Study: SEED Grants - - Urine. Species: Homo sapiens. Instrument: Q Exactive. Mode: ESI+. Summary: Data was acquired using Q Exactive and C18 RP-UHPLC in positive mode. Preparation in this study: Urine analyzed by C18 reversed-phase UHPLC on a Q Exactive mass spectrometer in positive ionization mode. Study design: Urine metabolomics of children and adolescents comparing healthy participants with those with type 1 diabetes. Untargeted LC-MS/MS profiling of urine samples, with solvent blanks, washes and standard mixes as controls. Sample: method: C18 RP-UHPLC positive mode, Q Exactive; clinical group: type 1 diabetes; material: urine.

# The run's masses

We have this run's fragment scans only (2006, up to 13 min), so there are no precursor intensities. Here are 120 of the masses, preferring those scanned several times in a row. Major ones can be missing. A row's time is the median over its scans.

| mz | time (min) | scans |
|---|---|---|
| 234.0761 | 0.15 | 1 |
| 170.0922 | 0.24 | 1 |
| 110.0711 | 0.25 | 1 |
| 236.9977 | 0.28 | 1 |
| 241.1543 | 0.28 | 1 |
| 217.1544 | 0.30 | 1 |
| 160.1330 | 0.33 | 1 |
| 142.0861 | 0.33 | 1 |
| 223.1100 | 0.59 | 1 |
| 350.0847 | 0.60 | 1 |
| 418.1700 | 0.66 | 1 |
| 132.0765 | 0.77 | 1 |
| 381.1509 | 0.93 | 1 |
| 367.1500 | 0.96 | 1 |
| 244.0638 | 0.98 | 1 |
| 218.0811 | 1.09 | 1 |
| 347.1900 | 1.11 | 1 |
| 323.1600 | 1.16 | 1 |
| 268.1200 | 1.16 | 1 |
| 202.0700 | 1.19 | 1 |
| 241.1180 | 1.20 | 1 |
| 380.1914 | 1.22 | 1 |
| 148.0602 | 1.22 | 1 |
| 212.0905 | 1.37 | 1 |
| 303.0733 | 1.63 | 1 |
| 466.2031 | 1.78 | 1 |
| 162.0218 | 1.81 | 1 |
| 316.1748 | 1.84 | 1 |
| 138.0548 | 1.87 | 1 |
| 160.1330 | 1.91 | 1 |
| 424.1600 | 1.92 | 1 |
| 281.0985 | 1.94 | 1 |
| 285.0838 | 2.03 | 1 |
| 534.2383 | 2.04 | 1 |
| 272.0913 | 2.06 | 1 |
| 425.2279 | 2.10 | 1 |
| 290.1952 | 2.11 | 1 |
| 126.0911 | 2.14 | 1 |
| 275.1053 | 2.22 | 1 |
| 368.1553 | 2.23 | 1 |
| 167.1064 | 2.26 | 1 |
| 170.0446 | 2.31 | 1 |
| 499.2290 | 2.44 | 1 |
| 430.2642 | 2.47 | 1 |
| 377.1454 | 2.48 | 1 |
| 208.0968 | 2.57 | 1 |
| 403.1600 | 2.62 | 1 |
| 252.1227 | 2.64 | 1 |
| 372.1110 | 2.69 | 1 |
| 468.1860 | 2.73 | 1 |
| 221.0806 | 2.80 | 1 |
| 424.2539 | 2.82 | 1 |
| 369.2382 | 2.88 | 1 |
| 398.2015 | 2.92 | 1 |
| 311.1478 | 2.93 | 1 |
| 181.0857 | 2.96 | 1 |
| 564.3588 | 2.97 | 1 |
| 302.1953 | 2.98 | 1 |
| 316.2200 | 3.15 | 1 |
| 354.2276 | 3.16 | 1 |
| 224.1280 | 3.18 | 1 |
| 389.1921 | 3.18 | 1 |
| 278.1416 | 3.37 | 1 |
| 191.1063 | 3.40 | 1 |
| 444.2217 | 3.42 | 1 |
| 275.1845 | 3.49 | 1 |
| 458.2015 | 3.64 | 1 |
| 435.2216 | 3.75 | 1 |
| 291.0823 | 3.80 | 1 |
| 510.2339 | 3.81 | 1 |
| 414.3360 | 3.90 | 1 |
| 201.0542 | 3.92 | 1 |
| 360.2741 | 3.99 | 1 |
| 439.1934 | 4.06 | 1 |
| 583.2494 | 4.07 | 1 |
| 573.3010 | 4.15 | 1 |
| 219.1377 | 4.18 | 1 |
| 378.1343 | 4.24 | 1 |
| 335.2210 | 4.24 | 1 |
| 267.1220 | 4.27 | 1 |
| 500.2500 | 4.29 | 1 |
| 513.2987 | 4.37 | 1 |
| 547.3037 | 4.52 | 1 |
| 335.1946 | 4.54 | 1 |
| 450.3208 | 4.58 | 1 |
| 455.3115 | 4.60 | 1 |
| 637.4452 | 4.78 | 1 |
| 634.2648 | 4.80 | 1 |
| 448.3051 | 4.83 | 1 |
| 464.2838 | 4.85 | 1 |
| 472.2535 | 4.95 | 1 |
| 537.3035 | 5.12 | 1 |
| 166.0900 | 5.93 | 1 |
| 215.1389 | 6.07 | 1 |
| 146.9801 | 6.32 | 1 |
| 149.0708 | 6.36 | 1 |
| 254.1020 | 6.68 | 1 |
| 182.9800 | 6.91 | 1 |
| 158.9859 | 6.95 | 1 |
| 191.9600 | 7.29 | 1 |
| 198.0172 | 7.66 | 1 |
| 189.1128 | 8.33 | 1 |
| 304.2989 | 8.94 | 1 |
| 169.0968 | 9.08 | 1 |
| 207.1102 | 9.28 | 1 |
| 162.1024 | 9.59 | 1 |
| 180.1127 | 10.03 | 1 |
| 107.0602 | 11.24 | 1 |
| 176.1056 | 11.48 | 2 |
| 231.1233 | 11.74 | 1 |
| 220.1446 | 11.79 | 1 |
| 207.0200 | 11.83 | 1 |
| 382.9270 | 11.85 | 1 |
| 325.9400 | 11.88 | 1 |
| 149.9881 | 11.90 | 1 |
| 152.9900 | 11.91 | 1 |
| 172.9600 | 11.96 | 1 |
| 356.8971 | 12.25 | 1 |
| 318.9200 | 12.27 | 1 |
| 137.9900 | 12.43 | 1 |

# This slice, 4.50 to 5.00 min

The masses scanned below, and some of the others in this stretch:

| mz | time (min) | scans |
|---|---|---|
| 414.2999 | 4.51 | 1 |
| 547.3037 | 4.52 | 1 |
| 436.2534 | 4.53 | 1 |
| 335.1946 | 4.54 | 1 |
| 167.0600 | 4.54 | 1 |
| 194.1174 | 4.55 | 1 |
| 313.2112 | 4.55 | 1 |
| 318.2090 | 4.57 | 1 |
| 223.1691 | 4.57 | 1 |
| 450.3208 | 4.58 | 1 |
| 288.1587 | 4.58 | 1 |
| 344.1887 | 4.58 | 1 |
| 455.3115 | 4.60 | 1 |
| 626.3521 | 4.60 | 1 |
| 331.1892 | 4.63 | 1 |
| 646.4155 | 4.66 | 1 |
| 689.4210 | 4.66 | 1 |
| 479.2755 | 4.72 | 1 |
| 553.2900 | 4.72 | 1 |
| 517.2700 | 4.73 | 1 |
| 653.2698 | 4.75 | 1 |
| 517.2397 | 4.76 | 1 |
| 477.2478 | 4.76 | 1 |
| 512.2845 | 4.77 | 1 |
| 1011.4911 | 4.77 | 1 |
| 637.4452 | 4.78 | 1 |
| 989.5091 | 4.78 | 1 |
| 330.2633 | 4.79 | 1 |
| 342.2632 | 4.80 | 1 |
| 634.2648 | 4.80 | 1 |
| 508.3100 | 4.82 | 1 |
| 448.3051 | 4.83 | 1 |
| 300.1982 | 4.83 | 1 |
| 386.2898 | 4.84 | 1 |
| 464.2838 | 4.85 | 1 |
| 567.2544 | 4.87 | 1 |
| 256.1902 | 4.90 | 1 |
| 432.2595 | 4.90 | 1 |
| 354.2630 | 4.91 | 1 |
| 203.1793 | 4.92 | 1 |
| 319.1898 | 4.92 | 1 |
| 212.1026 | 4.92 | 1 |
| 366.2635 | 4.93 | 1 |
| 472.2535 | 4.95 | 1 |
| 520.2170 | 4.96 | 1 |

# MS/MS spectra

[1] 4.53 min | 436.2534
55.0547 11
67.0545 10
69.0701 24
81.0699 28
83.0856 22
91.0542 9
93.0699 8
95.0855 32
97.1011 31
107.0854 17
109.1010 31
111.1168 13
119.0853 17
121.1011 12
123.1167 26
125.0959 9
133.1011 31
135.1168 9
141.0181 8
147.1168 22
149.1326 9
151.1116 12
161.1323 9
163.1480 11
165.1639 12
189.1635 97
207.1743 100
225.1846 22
C20H38NO9+; most likely C20H34O9 as [M+NH4]+. No structure assigned.
Fragment ions: 225.1846 = C14H25O2+ | 207.1743 = C14H23O+ | 189.1635 = C14H21+ | 165.1639 = C12H21+ | 163.1480 = C12H19+ | 161.1323 = C12H17+ | 151.1116 = C10H15O+ | 149.1326 = C11H17+ | 147.1168 = C11H15+ | 141.0181 = C6H5O4+ | 135.1168 = C10H15+ | 133.1011 = C10H13+ | 125.0959 = C8H13O+ | 123.1167 = C9H15+ | 121.1011 = C9H13+ | 119.0853 = C9H11+ | 111.1168 = C8H15+ | 109.1010 = C8H13+ | 107.0854 = C8H11+ | 97.1011 = C7H13+ | 95.0855 = C7H11+ | 93.0699 = C7H9+ | 91.0542 = C7H7+ | 83.0856 = C6H11+ | 81.0699 = C6H9+ | 69.0701 = C5H9+ | 67.0545 = C5H7+ | 55.0547 = C4H7+

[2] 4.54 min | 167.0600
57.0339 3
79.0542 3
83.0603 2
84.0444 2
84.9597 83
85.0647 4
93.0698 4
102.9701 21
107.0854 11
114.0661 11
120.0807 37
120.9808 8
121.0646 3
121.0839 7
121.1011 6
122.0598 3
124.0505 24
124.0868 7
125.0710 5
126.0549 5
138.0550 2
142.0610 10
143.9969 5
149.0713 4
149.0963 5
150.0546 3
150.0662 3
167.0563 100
Unknown.

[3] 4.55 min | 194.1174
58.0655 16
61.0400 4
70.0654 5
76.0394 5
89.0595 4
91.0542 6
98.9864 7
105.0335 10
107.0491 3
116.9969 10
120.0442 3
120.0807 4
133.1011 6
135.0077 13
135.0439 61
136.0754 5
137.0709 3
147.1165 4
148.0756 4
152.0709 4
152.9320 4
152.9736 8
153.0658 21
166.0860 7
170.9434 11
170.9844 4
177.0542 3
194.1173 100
The ion is C11H16NO2+.
Fragment ions: 194.1173 = precursor | 166.0860 = C9H12NO2+ | 152.0709 = C8H10NO2+ | 148.0756 = C9H10NO+ | 136.0754 = C8H10NO+ | 135.0439 = C8H7O2+ | 133.1011 = C10H13+ | 120.0807 = C8H10N+ | 120.0442 = C7H6NO+ | 107.0491 = C7H7O+ | 105.0335 = C7H5O+ | 91.0542 = C7H7+ | 76.0394 = C2H6NO2+ | 70.0654 = C4H8N+ | 58.0655 = C3H8N+

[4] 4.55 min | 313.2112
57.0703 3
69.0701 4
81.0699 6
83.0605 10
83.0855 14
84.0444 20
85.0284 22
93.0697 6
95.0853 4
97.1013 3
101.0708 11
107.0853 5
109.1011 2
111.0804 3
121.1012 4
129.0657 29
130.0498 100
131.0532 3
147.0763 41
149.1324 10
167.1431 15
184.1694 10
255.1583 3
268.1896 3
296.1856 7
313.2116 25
The ion is C16H29N2O4+.
Fragment ions: 313.2116 = precursor | 296.1856 = C16H26NO4+ | 184.1694 = C11H22NO+ | 167.1431 = C11H19O+ | 149.1324 = C11H17+ | 147.0763 = C5H11N2O3+ | 130.0498 = C5H8NO3+ | 129.0657 = C5H9N2O2+ | 107.0853 = C8H11+ | 101.0708 = C4H9N2O+ | 93.0697 = C7H9+ | 85.0284 = C4H5O2+ | 84.0444 = C4H6NO+ | 83.0855 = C6H11+ | 83.0605 = C4H7N2+ | 81.0699 = C6H9+ | 69.0701 = C5H9+

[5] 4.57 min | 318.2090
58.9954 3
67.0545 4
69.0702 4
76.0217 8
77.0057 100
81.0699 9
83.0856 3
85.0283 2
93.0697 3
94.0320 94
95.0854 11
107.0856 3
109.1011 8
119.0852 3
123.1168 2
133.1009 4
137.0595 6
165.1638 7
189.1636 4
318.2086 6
The ion is C16H32NO3S+.
Fragment ions: 318.2086 = precursor | 189.1636 = C14H21+ | 165.1638 = C12H21+ | 137.0595 = C8H9O2+ | 109.1011 = C8H13+ | 95.0854 = C7H11+ | 94.0320 = C2H8NOS+ | 81.0699 = C6H9+ | 77.0057 = C2H5OS+ | 76.0217 = C2H6NS+ | 69.0702 = C5H9+

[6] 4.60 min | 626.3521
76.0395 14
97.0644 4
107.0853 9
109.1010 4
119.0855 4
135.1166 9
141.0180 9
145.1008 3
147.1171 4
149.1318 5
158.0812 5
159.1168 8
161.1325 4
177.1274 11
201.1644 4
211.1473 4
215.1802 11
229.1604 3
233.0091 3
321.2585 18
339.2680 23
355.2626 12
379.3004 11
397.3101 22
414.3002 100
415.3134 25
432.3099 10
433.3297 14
C32H52NO11+; most likely C32H51NO11 as [M+H]+. No structure assigned. Likely class: Steroids and steroid derivatives. This scan alone may not settle the call.
Fragment ions: 433.3297 = C27H45O4+ | 432.3099 = C26H42NO4+ | 414.3002 = C26H40NO3+ | 397.3101 = C27H41O2+ | 379.3004 = C27H39O+ | 355.2626 = C24H35O2+ | 339.2680 = C24H35O+ | 321.2585 = C24H33+ | 201.1644 = C15H21+ | 177.1274 = C12H17O+ | 159.1168 = C12H15+ | 158.0812 = C7H12NO3+ | 149.1318 = C11H17+ | 141.0180 = C6H5O4+ | 135.1166 = C10H15+ | 119.0855 = C9H11+ | 107.0853 = C8H11+ | 97.0644 = C6H9O+ | 76.0395 = C2H6NO2+
Structure candidates for C32H51NO11 [M+H]+, most likely first: Glycochenodeoxycholic acid 3-glucuronide, CC(CCC(=O)NCC(=O)O)C1CCC2C3C(O)CC4CC(OC5OC(C(=O)O)C(O)C(O)C5O)CCC4(C)C3CCC12C: 15% | CC(CCC(=O)NCC(=O)O)C1CCC2C3CCC4CC(OC5OC(C(=O)O)C(O)C(O)C5O)CCC4(C)C3CC(O)C12C (in silico): 10% | none of these: 75%

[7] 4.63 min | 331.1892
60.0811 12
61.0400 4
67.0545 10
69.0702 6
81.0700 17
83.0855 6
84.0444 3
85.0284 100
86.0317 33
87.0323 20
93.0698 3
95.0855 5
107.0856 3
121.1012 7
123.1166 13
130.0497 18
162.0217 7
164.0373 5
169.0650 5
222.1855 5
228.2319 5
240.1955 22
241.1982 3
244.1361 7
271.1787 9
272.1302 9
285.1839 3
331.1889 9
Best ion formula, uncertain: C20H27O4+.
Fragment ions: 331.1889 = precursor | 169.0650 = C12H9O+ | 123.1166 = C9H15+ | 121.1012 = C9H13+ | 95.0855 = C7H11+ | 85.0284 = C4H5O2+ | 83.0855 = C6H11+ | 81.0700 = C6H9+ | 69.0702 = C5H9+ | 67.0545 = C5H7+

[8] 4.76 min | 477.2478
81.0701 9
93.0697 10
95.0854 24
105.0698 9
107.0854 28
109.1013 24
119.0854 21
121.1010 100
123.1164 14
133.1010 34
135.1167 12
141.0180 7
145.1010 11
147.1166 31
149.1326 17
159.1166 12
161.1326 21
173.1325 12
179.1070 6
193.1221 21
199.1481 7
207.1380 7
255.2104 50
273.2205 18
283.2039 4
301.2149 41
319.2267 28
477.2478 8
The ion is C26H37O8+.
Fragment ions: 477.2478 = precursor | 319.2267 = C20H31O3+ | 301.2149 = C20H29O2+ | 273.2205 = C19H29O+ | 255.2104 = C19H27+ | 207.1380 = C13H19O2+ | 199.1481 = C15H19+ | 193.1221 = C12H17O2+ | 179.1070 = C11H15O2+ | 173.1325 = C13H17+ | 161.1326 = C12H17+ | 159.1166 = C12H15+ | 149.1326 = C11H17+ | 147.1166 = C11H15+ | 145.1010 = C11H13+ | 141.0180 = C6H5O4+ | 135.1167 = C10H15+ | 133.1010 = C10H13+ | 123.1164 = C9H15+ | 121.1010 = C9H13+ | 119.0854 = C9H11+ | 109.1013 = C8H13+ | 107.0854 = C8H11+ | 105.0698 = C8H9+ | 95.0854 = C7H11+ | 93.0697 = C7H9+ | 81.0701 = C6H9+

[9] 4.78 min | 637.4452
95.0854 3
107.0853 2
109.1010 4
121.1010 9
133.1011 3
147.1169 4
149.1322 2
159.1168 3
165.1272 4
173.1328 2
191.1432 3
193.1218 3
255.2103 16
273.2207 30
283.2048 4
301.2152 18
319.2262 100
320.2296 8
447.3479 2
The ion is C40H61O6+.
Fragment ions: 319.2262 = C20H31O3+ | 301.2152 = C20H29O2+ | 283.2048 = C20H27O+ | 273.2207 = C19H29O+ | 255.2103 = C19H27+ | 121.1010 = C9H13+ | 109.1010 = C8H13+

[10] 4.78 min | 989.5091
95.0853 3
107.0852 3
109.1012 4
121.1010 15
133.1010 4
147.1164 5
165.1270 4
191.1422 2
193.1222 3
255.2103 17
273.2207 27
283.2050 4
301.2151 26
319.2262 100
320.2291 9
Best ion formula, uncertain: C52H77O18+. Another ion of the same compound would help confirm this.
Fragment ions: 319.2262 = C20H31O3+ | 301.2151 = C20H29O2+ | 273.2207 = C19H29O+ | 255.2103 = C19H27+ | 147.1164 = C11H15+ | 133.1010 = C10H13+ | 121.1010 = C9H13+ | 109.1012 = C8H13+

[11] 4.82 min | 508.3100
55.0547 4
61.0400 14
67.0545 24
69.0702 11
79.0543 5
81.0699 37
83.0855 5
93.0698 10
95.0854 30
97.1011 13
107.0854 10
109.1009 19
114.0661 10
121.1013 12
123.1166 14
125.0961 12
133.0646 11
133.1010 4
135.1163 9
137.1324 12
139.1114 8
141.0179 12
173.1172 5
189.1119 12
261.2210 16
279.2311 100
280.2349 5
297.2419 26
C24H46NO10+; most likely C24H42O10 as [M+NH4]+. No structure assigned.
Fragment ions: 297.2419 = C18H33O3+ | 279.2311 = C18H31O2+ | 261.2210 = C18H29O+ | 189.1119 = C9H17O4+ | 173.1172 = C9H17O3+ | 141.0179 = C6H5O4+ | 139.1114 = C9H15O+ | 137.1324 = C10H17+ | 135.1163 = C10H15+ | 133.0646 = C9H9O+ | 125.0961 = C8H13O+ | 123.1166 = C9H15+ | 121.1013 = C9H13+ | 109.1009 = C8H13+ | 107.0854 = C8H11+ | 97.1011 = C7H13+ | 95.0854 = C7H11+ | 93.0698 = C7H9+ | 83.0855 = C6H11+ | 81.0699 = C6H9+ | 79.0543 = C6H7+ | 69.0702 = C5H9+ | 67.0545 = C5H7+ | 55.0547 = C4H7+
Structure candidates for C24H42O10 [M+NH4]+, most likely first: 12-Hydroxy-13-O-glucuronoside-octadec-9Z-enoate, CCCCCC(O)C(CC=CCCCCCCCC(=O)O)OC1OC(C(=O)O)C(O)C(O)C1O: 11% | 12-O-Glucuronoside-13-hydroxyoctadec-9Z-enoate, CCCCCC(OC1OC(C(=O)O)C(O)C(O)C1O)C(O)CC=CCCCCCCCC(=O)O: 11% | 9-Hydroxy-10-O-glucuronoside-12Z-octadecenoate, CCCCCC=CCC(OC1OC(C(=O)O)C(O)C(O)C1O)C(O)CCCCCCCC(=O)O: 6% | 10-Hydroxy-octadec-12Z-enoate-9-glucuronide, CCCCCC=CCC(O)C(CCCCCCCC(=O)O)OC1OC(C(=O)O)C(O)C(O)C1O: 4% | none of these: 68%

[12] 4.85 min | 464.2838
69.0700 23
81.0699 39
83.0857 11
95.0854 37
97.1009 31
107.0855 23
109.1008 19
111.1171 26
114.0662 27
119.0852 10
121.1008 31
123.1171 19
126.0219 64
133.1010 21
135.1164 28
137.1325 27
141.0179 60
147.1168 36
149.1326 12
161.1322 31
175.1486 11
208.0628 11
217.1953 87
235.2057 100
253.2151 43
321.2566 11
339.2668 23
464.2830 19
C22H42NO9+; most likely C22H38O9 as [M+NH4]+. No structure assigned.
Fragment ions: 464.2830 = precursor | 253.2151 = C16H29O2+ | 235.2057 = C16H27O+ | 217.1953 = C16H25+ | 175.1486 = C13H19+ | 161.1322 = C12H17+ | 149.1326 = C11H17+ | 147.1168 = C11H15+ | 141.0179 = C6H5O4+ | 137.1325 = C10H17+ | 135.1164 = C10H15+ | 133.1010 = C10H13+ | 123.1171 = C9H15+ | 121.1008 = C9H13+ | 119.0852 = C9H11+ | 111.1171 = C8H15+ | 109.1008 = C8H13+ | 107.0855 = C8H11+ | 97.1009 = C7H13+ | 95.0854 = C7H11+ | 83.0857 = C6H11+ | 81.0699 = C6H9+ | 69.0700 = C5H9+

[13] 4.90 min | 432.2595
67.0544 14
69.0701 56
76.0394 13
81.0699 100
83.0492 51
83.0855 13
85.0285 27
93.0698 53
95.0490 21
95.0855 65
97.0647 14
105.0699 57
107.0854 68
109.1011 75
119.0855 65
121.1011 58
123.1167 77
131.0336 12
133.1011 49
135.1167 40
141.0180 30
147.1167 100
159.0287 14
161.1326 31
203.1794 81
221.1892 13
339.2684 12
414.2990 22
C21H38NO8+; most likely C21H34O8 as [M+NH4]+. No structure assigned.
Fragment ions: 221.1892 = C15H25O+ | 203.1794 = C15H23+ | 161.1326 = C12H17+ | 159.0287 = C6H7O5+ | 147.1167 = C11H15+ | 141.0180 = C6H5O4+ | 135.1167 = C10H15+ | 133.1011 = C10H13+ | 131.0336 = C5H7O4+ | 123.1167 = C9H15+ | 121.1011 = C9H13+ | 119.0855 = C9H11+ | 109.1011 = C8H13+ | 107.0854 = C8H11+ | 105.0699 = C8H9+ | 97.0647 = C6H9O+ | 95.0855 = C7H11+ | 95.0490 = C6H7O+ | 93.0698 = C7H9+ | 85.0285 = C4H5O2+ | 83.0855 = C6H11+ | 83.0492 = C5H7O+ | 81.0699 = C6H9+ | 69.0701 = C5H9+ | 67.0544 = C5H7+

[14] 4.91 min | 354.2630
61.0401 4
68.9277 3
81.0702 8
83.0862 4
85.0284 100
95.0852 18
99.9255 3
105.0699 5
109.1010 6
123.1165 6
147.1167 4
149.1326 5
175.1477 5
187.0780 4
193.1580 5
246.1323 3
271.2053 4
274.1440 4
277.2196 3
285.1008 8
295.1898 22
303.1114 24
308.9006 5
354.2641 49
The ion is C20H36NO4+.
Fragment ions: 354.2641 = precursor | 295.1898 = C17H27O4+ | 271.2053 = C19H27O+ | 193.1580 = C13H21O+ | 175.1477 = C13H19+ | 149.1326 = C11H17+ | 147.1167 = C11H15+ | 123.1165 = C9H15+ | 109.1010 = C8H13+ | 105.0699 = C8H9+ | 95.0852 = C7H11+ | 85.0284 = C4H5O2+ | 81.0702 = C6H9+

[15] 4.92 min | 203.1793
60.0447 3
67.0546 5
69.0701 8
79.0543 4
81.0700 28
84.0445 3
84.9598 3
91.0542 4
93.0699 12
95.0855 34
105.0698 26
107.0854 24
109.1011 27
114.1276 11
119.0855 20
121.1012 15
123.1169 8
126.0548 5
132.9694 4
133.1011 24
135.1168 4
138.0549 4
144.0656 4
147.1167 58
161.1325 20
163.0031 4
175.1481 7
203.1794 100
The ion is C15H23+.
Fragment ions: 203.1794 = precursor | 175.1481 = C13H19+ | 161.1325 = C12H17+ | 147.1167 = C11H15+ | 135.1168 = C10H15+ | 133.1011 = C10H13+ | 123.1169 = C9H15+ | 121.1012 = C9H13+ | 119.0855 = C9H11+ | 109.1011 = C8H13+ | 107.0854 = C8H11+ | 105.0698 = C8H9+ | 95.0855 = C7H11+ | 93.0699 = C7H9+ | 91.0542 = C7H7+ | 81.0700 = C6H9+ | 79.0543 = C6H7+ | 69.0701 = C5H9+ | 67.0546 = C5H7+

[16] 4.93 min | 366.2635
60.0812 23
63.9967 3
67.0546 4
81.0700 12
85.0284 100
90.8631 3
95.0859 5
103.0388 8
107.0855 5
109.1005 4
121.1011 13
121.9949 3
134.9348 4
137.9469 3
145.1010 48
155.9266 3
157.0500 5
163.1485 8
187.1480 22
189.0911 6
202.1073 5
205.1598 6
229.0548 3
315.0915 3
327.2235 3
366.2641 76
Probably CAR 14:3, C21H35NO4, as [M+H]+.
Fragment ions: 366.2641 = precursor | 202.1073 = C9H16NO4+ | 189.0911 = C12H13O2+ | 187.1480 = C14H19+ | 163.1485 = C12H19+ | 157.0500 = C7H9O4+ | 145.1010 = C11H13+ | 121.1011 = C9H13+ | 109.1005 = C8H13+ | 107.0855 = C8H11+ | 103.0388 = C4H7O3+ | 95.0859 = C7H11+ | 85.0284 = C4H5O2+ | 81.0700 = C6H9+ | 67.0546 = C5H7+ | 60.0812 = C3H10N+

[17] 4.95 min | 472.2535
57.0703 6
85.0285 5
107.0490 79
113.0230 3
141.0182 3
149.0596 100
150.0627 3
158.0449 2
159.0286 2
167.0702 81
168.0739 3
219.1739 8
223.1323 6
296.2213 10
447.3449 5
C23H38NO9+; most likely C23H34O9 as [M+NH4]+. No structure assigned.
Fragment ions: 296.2213 = C17H30NO3+ | 223.1323 = C13H19O3+ | 219.1739 = C15H23O+ | 167.0702 = C9H11O3+ | 149.0596 = C9H9O2+ | 107.0490 = C7H7O+ | 85.0285 = C4H5O2+ | 57.0703 = C4H9+
Structure candidates for C23H34O9 [M+NH4]+, most likely first: CC(C)(C)c1cc(CCC(=O)OC2OC(C(=O)O)C(O)C(O)C2O)cc(C(C)(C)C)c1O (in silico): 19% | none of these: 81%

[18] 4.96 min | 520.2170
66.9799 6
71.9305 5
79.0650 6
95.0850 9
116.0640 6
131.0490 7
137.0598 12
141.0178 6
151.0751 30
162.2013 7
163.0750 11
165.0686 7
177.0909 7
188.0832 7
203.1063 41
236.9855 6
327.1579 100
C26H34NO10+; most likely C26H30O10 as [M+NH4]+. No structure assigned.
Fragment ions: 327.1579 = C20H23O4+ | 203.1063 = C13H15O2+ | 177.0909 = C11H13O2+ | 163.0750 = C10H11O2+ | 151.0751 = C9H11O2+ | 141.0178 = C6H5O4+ | 137.0598 = C8H9O2+ | 131.0490 = C9H7O+ | 95.0850 = C7H11+

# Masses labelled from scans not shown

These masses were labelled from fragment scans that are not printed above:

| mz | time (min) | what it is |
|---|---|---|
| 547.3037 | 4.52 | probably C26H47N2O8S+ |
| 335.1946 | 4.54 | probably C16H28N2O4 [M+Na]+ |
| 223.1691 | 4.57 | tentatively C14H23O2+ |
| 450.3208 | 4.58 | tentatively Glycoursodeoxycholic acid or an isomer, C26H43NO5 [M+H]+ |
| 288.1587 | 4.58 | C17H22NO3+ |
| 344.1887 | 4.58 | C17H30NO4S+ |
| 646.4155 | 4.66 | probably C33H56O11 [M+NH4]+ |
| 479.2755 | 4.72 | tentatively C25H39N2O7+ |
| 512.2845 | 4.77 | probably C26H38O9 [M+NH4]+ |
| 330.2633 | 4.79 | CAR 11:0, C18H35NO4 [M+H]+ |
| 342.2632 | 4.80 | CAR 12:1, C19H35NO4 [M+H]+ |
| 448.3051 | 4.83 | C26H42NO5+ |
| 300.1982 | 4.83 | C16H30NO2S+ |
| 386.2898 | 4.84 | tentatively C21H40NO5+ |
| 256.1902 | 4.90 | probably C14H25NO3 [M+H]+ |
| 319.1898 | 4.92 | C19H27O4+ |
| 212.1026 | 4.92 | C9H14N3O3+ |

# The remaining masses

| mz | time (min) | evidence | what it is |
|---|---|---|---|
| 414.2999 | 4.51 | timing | probably [M+H-2H2O]+ of the molecule that gives 450.3208 (tentatively Glycoursodeoxycholic acid or an isomer) |
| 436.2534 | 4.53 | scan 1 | probably C20H34O9 [M+NH4]+ |
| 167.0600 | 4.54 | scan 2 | no label |
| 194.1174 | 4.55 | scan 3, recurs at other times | C11H16NO2+ (perhaps background, or a peak's tail) |
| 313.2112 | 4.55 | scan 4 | C16H29N2O4+ |
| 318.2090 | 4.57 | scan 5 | C16H32NO3S+ |
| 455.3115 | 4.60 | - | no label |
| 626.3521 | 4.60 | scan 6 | probably C32H51NO11 [M+H]+ |
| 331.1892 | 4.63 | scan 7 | tentatively C20H27O4+ |
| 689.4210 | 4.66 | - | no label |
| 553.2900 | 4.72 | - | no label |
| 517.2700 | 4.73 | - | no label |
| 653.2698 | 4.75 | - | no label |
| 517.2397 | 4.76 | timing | probably [M+Na]+ of the molecule that gives 512.2845 (C26H38O9) |
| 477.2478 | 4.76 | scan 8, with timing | probably [M+H-H2O]+ of the molecule that gives 512.2845 (C26H38O9) |
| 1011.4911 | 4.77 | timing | probably [2M+Na]+ of the molecule that gives 512.2845 (C26H38O9) |
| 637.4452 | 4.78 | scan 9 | C40H61O6+ |
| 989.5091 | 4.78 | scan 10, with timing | probably [2M+H]+ of the molecule that gives 512.2845 (C26H38O9) |
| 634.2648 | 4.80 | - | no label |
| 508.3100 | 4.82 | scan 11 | probably C24H42O10 [M+NH4]+ |
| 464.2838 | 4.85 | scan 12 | probably C22H38O9 [M+NH4]+ |
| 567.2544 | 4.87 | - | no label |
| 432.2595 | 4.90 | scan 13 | probably C21H34O8 [M+NH4]+ |
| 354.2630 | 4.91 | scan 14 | C20H36NO4+ |
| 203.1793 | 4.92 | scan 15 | C15H23+ |
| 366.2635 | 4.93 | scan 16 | likely CAR 14:3, C21H35NO4 [M+H]+ |
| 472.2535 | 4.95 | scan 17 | probably C23H34O9 [M+NH4]+ |
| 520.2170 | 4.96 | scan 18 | probably C26H30O10 [M+NH4]+ |

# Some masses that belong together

- At 4.58 min, 2 masses probably come from one molecule, tentatively Glycoursodeoxycholic acid or an isomer (C26H43NO5): 450.3208 [M+H]+ and 414.2999 [M+H-2H2O]+.
- At 4.77 min, 5 masses probably come from one molecule, C26H38O9: 512.2845 [M+NH4]+, 517.2397 [M+Na]+, 477.2478 [M+H-H2O]+, 989.5091 [2M+H]+ and 1011.4911 [2M+Na]+.